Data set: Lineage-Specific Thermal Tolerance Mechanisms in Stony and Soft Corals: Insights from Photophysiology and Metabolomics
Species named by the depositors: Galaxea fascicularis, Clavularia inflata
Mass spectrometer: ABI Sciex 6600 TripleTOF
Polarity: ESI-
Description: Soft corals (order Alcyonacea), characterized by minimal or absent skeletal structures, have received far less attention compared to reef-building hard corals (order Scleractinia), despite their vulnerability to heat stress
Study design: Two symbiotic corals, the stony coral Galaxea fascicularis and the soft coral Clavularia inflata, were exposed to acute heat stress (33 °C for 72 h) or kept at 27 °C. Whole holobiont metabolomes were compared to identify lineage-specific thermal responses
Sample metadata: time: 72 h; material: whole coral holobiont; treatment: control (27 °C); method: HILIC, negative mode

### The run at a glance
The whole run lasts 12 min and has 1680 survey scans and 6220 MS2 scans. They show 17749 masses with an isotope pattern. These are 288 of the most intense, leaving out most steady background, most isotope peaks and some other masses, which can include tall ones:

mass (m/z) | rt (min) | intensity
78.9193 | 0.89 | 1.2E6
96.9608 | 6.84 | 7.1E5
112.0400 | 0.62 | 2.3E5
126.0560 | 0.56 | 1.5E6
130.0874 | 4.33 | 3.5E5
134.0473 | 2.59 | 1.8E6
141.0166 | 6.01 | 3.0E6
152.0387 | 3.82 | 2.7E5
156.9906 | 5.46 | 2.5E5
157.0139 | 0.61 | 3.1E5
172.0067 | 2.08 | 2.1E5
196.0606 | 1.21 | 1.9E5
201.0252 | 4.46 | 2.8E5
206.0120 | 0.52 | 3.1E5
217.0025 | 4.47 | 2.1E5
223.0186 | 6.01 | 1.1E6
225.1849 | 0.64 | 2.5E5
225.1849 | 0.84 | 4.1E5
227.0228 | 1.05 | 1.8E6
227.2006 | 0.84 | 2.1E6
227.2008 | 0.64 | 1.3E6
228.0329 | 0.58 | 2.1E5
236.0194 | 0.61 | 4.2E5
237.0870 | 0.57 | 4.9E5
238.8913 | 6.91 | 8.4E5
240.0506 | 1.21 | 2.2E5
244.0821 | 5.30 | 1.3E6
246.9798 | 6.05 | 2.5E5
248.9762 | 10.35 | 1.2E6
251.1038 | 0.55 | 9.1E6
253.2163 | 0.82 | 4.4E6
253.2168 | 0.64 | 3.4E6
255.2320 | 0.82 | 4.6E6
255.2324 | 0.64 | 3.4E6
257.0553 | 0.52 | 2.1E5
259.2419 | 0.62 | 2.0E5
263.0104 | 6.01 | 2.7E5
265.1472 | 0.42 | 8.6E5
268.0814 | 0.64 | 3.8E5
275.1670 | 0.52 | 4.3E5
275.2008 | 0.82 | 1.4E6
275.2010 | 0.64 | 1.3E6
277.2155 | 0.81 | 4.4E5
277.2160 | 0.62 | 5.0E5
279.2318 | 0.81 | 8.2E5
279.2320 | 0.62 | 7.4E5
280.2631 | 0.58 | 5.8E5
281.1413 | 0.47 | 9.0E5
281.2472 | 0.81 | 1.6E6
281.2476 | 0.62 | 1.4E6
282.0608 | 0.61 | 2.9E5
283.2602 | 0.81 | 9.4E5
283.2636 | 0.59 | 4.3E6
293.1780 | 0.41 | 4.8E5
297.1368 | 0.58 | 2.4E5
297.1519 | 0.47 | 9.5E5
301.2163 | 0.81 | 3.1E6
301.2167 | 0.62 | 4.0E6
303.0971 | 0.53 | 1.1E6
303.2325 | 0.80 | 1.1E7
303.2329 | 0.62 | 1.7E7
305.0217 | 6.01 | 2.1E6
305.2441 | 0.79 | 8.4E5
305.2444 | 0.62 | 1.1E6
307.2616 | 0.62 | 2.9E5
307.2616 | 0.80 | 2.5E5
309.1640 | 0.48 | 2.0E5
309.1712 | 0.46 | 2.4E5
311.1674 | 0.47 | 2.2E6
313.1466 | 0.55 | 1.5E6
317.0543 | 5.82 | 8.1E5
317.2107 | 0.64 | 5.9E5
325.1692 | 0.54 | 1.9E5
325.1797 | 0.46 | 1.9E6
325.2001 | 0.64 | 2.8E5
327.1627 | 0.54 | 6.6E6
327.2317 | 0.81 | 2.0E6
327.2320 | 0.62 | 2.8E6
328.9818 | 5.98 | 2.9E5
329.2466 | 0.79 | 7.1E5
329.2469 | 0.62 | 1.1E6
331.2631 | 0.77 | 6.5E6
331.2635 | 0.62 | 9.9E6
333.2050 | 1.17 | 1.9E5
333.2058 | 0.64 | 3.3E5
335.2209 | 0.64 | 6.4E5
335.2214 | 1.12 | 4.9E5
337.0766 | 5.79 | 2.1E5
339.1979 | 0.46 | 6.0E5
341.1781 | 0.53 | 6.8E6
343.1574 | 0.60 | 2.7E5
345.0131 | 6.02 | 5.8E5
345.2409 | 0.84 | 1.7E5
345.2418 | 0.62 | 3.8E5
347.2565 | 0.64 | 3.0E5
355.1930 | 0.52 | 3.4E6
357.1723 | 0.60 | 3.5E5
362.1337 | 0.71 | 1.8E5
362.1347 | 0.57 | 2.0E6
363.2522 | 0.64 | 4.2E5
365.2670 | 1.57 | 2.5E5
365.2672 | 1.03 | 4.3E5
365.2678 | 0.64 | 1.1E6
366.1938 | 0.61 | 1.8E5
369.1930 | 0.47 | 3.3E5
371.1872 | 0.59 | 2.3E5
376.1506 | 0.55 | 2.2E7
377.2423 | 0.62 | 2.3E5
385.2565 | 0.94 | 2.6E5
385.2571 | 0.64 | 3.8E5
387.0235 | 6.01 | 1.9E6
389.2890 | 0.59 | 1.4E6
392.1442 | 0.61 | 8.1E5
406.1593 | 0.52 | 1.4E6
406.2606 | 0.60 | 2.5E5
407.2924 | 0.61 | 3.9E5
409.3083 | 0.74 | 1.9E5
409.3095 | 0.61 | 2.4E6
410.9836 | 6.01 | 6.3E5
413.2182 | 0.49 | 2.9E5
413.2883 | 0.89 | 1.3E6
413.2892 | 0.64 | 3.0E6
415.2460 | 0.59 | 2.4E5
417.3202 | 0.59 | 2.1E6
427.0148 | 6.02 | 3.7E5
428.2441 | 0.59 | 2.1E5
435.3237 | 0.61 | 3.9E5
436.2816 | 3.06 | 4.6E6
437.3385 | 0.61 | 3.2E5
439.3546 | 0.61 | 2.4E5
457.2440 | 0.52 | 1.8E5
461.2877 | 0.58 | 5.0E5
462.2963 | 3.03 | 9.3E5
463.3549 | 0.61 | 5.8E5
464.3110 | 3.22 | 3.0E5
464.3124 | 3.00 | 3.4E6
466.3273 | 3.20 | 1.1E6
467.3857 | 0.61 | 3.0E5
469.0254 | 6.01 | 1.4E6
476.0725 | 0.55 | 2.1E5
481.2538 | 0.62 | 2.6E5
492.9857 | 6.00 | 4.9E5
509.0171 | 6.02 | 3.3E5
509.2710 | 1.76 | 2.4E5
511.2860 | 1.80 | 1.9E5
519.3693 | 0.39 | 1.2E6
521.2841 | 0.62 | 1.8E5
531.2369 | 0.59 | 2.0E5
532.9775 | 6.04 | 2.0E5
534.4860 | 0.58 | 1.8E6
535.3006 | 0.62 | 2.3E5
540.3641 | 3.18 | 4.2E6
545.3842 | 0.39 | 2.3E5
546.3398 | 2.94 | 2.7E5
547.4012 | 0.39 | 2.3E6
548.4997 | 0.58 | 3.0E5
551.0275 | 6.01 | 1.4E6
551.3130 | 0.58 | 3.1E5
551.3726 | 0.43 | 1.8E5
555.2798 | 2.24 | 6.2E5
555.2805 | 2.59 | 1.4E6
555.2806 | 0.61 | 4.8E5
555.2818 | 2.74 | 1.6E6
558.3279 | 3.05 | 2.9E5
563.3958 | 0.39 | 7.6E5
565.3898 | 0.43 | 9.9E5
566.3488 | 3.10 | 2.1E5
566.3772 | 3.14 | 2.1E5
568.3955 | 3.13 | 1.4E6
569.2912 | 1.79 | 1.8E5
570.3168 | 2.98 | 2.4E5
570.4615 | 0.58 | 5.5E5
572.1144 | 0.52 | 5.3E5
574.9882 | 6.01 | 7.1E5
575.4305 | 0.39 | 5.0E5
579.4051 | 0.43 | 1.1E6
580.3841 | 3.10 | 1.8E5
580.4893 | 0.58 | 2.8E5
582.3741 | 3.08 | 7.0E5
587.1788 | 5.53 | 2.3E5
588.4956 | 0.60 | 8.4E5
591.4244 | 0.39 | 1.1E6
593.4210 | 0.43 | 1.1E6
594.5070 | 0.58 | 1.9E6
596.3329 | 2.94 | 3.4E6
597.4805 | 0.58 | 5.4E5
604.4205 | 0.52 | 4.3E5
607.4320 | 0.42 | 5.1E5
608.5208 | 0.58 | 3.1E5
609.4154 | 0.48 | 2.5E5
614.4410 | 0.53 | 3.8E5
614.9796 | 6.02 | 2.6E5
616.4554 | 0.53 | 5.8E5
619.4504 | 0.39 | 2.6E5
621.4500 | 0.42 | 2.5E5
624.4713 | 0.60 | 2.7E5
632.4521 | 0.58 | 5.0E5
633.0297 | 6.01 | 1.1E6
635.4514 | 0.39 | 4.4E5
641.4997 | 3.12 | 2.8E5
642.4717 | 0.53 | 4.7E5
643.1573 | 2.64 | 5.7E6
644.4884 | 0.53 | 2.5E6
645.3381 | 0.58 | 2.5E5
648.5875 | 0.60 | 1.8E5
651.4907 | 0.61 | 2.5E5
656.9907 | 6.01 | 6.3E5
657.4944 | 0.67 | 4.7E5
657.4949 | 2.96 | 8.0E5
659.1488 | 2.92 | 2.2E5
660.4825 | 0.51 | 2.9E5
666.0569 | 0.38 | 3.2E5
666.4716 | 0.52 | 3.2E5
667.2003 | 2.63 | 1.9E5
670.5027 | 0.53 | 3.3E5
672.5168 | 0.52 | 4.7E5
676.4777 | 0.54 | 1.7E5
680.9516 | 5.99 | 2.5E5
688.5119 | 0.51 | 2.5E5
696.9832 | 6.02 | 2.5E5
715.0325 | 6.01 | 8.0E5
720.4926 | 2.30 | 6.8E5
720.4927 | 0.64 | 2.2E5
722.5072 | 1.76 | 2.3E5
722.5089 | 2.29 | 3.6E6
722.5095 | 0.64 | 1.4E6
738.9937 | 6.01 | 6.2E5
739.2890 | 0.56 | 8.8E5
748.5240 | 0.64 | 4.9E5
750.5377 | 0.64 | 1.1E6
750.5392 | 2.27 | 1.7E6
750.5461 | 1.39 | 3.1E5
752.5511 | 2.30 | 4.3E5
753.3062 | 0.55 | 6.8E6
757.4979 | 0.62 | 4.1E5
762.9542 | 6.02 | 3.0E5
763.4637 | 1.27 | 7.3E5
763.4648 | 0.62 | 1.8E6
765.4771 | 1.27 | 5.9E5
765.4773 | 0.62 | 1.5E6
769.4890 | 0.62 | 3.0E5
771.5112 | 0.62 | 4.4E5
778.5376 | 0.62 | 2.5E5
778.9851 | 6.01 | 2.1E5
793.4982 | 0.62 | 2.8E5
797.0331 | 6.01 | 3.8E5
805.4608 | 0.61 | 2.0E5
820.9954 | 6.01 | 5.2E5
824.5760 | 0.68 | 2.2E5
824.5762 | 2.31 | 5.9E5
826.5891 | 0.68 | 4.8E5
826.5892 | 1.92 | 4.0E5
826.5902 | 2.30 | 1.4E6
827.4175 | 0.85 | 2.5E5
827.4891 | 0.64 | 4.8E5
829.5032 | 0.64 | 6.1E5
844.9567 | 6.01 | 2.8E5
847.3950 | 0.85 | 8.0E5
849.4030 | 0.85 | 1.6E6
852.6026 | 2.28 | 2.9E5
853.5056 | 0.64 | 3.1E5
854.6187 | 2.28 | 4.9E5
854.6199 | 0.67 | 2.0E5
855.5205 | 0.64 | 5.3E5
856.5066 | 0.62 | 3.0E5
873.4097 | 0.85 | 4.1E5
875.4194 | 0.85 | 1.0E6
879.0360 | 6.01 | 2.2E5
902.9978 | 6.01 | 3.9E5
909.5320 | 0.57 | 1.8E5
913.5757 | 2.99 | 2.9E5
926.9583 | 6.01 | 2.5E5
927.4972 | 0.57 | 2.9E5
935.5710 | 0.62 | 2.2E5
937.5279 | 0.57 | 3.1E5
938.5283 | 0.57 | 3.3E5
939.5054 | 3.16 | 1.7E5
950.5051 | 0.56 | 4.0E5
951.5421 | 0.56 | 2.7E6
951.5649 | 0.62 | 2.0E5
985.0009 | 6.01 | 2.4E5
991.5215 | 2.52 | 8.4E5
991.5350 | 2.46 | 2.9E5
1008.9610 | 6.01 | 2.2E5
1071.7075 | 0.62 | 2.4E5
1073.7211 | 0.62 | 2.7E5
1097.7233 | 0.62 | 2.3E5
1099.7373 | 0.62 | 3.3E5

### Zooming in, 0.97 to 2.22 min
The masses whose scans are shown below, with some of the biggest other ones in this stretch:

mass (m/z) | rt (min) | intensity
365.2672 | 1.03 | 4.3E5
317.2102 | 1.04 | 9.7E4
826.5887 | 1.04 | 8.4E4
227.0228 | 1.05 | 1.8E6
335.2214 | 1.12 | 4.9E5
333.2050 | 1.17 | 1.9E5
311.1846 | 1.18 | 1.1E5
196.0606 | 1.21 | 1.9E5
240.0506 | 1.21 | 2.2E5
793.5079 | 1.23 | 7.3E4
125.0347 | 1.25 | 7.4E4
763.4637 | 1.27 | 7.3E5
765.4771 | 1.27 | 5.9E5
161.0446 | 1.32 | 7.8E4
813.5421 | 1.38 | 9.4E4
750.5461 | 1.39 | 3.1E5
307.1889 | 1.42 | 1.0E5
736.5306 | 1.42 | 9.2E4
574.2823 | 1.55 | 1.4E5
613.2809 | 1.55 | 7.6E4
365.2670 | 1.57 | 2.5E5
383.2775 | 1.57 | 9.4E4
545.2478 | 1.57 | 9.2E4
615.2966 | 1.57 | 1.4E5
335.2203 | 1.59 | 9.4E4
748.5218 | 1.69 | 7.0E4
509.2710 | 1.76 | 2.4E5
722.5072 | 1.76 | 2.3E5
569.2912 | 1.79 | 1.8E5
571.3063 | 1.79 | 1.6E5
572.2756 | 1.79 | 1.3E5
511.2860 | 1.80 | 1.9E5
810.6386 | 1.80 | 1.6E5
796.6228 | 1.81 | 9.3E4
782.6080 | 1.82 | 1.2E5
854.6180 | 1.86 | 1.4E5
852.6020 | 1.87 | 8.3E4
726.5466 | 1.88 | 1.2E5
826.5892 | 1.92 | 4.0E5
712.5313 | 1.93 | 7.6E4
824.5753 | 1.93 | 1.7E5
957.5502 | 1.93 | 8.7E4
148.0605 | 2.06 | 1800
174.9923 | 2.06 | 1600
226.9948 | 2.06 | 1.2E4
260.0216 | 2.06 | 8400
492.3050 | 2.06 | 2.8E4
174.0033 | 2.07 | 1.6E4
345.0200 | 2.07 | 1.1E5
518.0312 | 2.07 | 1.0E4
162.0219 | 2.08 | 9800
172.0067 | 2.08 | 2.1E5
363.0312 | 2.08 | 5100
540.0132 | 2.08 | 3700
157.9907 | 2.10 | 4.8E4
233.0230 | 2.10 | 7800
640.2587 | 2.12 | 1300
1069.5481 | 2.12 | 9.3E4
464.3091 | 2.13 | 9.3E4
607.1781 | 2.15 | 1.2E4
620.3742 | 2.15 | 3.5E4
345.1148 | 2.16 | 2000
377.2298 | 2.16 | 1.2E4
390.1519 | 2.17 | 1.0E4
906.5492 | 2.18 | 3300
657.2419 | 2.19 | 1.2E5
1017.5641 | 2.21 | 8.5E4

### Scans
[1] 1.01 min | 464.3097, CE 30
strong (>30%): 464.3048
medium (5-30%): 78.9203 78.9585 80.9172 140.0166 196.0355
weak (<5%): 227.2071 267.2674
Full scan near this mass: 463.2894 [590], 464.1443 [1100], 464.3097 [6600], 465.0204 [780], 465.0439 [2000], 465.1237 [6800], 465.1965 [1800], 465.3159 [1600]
Composition C23H47NO6P-; not identified further. A better scan would help confirm this.

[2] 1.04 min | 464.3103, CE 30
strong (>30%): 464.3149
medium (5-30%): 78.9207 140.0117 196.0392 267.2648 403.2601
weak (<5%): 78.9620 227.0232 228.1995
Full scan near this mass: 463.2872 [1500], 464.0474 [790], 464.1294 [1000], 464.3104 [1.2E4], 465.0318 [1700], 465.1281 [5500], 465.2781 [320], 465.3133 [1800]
Composition C23H47NO6P-; not identified further.

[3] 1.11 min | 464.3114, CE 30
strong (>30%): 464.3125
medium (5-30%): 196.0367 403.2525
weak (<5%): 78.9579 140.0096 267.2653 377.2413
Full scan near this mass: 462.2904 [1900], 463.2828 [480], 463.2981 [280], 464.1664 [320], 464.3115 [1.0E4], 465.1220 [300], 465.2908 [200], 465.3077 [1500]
Composition C23H47NO6P-; not identified further. (p = 1.00) Class: Glycerophospholipids.

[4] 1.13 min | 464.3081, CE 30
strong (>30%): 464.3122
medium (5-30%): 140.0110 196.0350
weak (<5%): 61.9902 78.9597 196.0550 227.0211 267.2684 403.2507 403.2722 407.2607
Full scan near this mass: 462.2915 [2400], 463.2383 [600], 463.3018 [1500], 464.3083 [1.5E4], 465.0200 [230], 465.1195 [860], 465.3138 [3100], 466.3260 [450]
Best ion formula, uncertain: C23H47NO6P-.

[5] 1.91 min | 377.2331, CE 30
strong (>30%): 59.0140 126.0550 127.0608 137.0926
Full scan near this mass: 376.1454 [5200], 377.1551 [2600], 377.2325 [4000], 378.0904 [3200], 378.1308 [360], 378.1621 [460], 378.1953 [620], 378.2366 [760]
Best ion formula, uncertain: C22H33O5-.

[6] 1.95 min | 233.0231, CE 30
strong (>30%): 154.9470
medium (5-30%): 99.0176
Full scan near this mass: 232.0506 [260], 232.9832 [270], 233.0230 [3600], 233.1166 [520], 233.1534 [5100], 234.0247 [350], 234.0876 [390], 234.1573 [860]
Reads as inorganic or metal-containing ion. A better scan would help confirm this. (p = 0.78) The spectrum may be mixed.

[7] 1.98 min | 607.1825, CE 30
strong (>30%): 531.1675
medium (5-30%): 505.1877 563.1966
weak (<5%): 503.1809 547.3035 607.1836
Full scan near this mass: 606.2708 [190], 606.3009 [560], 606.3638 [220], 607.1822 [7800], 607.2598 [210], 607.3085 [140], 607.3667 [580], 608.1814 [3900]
Candidate ion formulas, none certain: C25H35O17-, score 0.45. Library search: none.

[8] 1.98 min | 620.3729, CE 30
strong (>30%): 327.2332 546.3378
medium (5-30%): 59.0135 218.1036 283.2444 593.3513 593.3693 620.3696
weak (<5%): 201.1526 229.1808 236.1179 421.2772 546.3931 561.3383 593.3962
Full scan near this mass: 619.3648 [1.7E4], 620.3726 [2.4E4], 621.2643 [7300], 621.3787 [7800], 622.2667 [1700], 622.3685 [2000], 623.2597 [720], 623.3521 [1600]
Fragments with one fitting formula: 59.0135 C2H3O2-. Candidate ion formulas, none certain: C34H54NO9-, score 0.13; C29H54N3O11-, score 0.08. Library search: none.

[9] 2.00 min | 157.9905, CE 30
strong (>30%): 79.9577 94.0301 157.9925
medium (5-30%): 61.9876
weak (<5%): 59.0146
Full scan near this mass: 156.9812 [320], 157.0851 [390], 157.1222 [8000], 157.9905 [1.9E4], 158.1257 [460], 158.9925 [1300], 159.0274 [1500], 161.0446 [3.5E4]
Composition C5H4NO3S-; not identified further. (p = 0.99) Class: Pyridines and derivatives.

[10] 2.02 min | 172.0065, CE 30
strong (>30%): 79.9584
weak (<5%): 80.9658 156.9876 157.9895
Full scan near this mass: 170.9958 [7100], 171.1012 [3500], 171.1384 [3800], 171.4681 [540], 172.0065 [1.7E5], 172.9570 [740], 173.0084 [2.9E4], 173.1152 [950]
C6H6NO3S-; most likely C6H7NO3S as [M-H]-. No structure assigned. (p = 0.98).
Structure candidates for C6H7NO3S [M-H]-, most likely first: Metanilic acid, Nc1cccc(S(=O)(=O)O)c1 0.31; Sulfanilic acid, Nc1ccc(S(=O)(=O)O)cc1 0.17; Aniline-2-sulfonic acid, Nc1ccccc1S(=O)(=O)O 0.11; 7-azabicyclo[2.2.1]hepta-2,5-diene-2-sulfonic acid, O=S(=O)(O)C1=CC2C=CC1N2 0.03; not listed 0.38

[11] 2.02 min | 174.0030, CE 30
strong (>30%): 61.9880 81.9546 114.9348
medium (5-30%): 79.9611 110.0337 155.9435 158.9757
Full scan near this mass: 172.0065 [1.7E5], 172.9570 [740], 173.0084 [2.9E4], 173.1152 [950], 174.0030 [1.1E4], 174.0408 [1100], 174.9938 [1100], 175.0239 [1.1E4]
Reads as inorganic or metal-containing ion. (p = 0.80)

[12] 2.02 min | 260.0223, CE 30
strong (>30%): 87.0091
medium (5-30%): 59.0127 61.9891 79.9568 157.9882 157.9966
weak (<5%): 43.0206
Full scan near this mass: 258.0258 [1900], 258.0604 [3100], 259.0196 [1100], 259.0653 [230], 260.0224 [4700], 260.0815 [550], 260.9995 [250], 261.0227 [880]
Fragments with one fitting formula: 87.0091 C3H3O3-, 59.0127 C2H3O2-. Formula: undetermined. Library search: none.

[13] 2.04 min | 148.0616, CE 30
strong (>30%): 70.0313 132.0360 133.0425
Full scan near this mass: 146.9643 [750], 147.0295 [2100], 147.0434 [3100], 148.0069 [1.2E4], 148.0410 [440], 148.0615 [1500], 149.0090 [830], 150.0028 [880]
Composition C6H6N5-; not identified further. A better scan would help confirm this. Much of the strong signal is not assigned to this ion. The spectrum may be mixed.

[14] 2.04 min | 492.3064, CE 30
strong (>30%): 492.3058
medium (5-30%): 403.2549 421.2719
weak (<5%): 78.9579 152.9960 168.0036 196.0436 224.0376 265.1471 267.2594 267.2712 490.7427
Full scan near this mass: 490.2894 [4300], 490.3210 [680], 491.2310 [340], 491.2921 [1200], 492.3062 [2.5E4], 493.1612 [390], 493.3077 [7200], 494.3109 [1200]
C24H47NO7P-; most likely C24H48NO7P as [M-H]-. No structure assigned. (p = 0.78).
Structure candidates for C24H48NO7P [M-H]-, most likely first: CCCCCCCCCCCCCCCCC=COCC(O)COP(=O)(O)OCCNC=O (in silico) 0.19; not listed 0.81

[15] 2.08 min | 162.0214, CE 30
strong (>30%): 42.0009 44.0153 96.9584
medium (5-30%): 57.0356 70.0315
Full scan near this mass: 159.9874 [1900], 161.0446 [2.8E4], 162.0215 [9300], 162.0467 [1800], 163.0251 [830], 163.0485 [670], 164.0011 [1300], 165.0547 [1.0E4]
Composition C5H8NO3S-; not identified further. A better scan would help confirm this. Much of the strong signal is not assigned to this ion.

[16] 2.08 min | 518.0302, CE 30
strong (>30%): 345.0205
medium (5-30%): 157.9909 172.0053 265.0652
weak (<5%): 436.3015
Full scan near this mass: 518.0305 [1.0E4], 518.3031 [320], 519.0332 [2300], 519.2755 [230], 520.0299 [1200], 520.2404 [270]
Candidate ion formulas, none certain: C18H17NO15P-, score 0.17. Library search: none.

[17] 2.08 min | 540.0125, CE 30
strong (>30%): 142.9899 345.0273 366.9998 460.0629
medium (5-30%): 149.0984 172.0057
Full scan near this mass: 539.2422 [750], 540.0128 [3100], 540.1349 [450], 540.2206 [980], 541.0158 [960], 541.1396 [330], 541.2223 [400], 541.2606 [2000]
Best ion formula, uncertain: C20H18N3O9S3-. A better scan would help confirm this. (p = 0.72)

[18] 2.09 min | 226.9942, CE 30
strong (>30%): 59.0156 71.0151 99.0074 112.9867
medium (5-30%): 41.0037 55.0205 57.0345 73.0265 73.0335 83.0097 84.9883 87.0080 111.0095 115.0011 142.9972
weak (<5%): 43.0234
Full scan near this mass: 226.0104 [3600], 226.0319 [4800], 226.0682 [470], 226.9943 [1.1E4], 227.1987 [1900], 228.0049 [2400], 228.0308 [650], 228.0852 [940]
Fragments with one fitting formula: 142.9972 C5H3O5-, 87.0080 C3H3O3-, 57.0345 C3H5O-, 41.0037 C2HO-. Formula: undetermined. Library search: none.

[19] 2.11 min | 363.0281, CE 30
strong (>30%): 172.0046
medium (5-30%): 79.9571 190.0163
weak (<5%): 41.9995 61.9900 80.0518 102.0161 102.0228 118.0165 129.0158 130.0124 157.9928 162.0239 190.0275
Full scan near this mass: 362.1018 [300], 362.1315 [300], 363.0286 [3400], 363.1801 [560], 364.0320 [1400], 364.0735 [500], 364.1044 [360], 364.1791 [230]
Formula: undetermined. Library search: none.

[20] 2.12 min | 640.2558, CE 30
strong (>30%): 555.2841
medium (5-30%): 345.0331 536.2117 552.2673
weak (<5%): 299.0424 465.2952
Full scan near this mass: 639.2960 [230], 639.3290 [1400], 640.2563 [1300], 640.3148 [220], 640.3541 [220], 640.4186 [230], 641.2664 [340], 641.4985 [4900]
Candidate ion formulas, none certain: C34H44NO7P2-, score 0.35. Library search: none.

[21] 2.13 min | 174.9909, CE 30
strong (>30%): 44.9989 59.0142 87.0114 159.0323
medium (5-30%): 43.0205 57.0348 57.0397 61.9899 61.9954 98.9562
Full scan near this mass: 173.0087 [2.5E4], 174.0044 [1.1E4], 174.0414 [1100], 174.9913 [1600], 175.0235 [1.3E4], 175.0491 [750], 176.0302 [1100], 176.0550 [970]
Fragments with one fitting formula: 59.0142 C2H3O2-. Formula: undetermined. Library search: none. The spectrum may be mixed.

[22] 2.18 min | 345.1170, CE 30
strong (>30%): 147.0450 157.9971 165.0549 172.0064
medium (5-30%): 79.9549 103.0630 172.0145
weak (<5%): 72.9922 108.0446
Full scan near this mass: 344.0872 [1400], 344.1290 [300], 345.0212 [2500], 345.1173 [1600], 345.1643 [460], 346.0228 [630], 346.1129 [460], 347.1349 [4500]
Neutral losses: C6H12O6 to 165.0549. [M-H]- of C15H22O9; a weak lead is aucubin, OCC1=CC(O)C2C=COC(OC3OC(CO)C(O)C(O)C3O)C12 or something close to it. (p = 0.62) The spectrum may be mixed.
Structure candidates for C15H22O9 [M-H]-, most likely first: aucubin, OCC1=CC(O)C2C=COC(OC3OC(CO)C(O)C(O)C3O)C12 0.45; not listed 0.55

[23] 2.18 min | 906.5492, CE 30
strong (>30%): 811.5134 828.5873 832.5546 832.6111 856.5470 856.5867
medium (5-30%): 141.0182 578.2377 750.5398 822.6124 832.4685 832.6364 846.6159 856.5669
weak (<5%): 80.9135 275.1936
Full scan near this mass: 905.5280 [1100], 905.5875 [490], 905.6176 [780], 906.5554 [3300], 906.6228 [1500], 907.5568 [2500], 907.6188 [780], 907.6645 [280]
Neutral losses: C2H2O3 to 832.5546. Best ion formula, uncertain: C47H80F3NO10P-. Another ion of the same compound would help confirm this.

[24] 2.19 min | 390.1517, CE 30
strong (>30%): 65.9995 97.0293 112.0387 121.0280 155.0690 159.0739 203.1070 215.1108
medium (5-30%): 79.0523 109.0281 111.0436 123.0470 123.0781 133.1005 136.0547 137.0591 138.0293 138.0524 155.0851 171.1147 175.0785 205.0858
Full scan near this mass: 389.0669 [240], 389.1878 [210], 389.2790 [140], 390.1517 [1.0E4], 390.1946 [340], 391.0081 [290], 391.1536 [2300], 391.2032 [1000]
Composition C20H24NO7-; not identified further. (p = 0.93)

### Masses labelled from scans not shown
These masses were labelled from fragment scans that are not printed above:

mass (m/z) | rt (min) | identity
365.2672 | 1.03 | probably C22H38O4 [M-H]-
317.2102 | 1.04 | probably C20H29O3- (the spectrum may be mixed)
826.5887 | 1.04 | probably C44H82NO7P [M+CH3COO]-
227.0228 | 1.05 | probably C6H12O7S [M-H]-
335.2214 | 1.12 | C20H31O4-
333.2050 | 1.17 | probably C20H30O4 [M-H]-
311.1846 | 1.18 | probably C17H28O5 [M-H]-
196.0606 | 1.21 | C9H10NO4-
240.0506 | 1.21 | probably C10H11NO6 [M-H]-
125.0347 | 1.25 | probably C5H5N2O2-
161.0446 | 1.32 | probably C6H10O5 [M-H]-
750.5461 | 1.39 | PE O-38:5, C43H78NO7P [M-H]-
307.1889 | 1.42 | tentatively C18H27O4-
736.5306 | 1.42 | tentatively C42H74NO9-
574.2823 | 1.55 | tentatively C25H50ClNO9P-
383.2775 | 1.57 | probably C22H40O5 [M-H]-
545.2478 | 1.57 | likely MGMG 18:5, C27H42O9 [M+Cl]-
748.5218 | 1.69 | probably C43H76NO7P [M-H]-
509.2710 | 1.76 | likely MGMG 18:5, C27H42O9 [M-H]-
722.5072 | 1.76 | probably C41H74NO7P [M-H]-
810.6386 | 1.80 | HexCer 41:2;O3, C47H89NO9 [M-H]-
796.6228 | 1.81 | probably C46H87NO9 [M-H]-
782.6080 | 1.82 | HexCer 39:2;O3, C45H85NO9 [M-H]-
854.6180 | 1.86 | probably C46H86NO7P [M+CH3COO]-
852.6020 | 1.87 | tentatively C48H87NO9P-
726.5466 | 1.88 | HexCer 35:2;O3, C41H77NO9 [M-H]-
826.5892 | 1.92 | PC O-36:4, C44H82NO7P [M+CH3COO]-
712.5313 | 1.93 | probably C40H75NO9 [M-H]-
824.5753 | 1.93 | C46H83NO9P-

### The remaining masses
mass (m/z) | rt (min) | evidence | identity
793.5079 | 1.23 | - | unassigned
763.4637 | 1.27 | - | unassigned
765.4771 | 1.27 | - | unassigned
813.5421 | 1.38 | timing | probably [M+NO3]- of the molecule that gives 750.5461 (PE O-38:5)
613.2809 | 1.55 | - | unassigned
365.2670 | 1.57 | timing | probably [M-H-H2O]- of the molecule that gives 383.2775 (C22H40O5)
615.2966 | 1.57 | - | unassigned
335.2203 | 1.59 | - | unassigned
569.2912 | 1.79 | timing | probably [M+CH3COO]- of the molecule that gives 509.2710 (likely MGMG 18:5)
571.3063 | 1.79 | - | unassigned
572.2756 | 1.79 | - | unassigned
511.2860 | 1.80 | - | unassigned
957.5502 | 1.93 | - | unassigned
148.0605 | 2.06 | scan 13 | probably C6H6N5- (the spectrum may be mixed)
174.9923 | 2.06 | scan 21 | unassigned
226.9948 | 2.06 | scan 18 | unassigned
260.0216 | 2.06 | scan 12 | unassigned
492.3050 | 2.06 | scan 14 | probably C24H48NO7P [M-H]-
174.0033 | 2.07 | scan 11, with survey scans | probably an isotope peak of 172.0067
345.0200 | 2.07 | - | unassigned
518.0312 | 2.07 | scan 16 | unassigned
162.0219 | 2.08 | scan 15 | probably C5H8NO3S- (the spectrum may be mixed)
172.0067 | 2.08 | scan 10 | probably C6H7NO3S [M-H]-
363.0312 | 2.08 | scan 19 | unassigned
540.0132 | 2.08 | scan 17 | tentatively C20H18N3O9S3-
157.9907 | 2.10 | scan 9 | C5H4NO3S-
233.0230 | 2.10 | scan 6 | probably an inorganic or metal-containing ion
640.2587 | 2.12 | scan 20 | unassigned
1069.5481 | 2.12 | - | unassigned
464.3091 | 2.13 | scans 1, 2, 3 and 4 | probably C23H47NO6P-
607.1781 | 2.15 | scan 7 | unassigned
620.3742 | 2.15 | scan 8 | unassigned
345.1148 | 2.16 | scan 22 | tentatively aucubin or an isomer, C15H22O9 [M-H]- (the spectrum may be mixed)
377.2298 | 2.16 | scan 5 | tentatively C22H33O5-
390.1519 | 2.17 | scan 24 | C20H24NO7-
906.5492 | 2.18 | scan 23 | tentatively C47H80F3NO10P-
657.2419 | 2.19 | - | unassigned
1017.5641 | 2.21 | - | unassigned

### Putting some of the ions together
- At 1.39 min, 2 masses probably come from one molecule, PE O-38:5 (C43H78NO7P): 750.5461 [M-H]- and 813.5421 [M+NO3]-.
- At 1.57 min, 2 masses probably come from one molecule, C22H40O5: 383.2775 [M-H]- and 365.2670 [M-H-H2O]-.
- At 1.76 min, 2 masses probably come from one molecule, likely MGMG 18:5 (C27H42O9): 509.2710 [M-H]- and 569.2912 [M+CH3COO]-.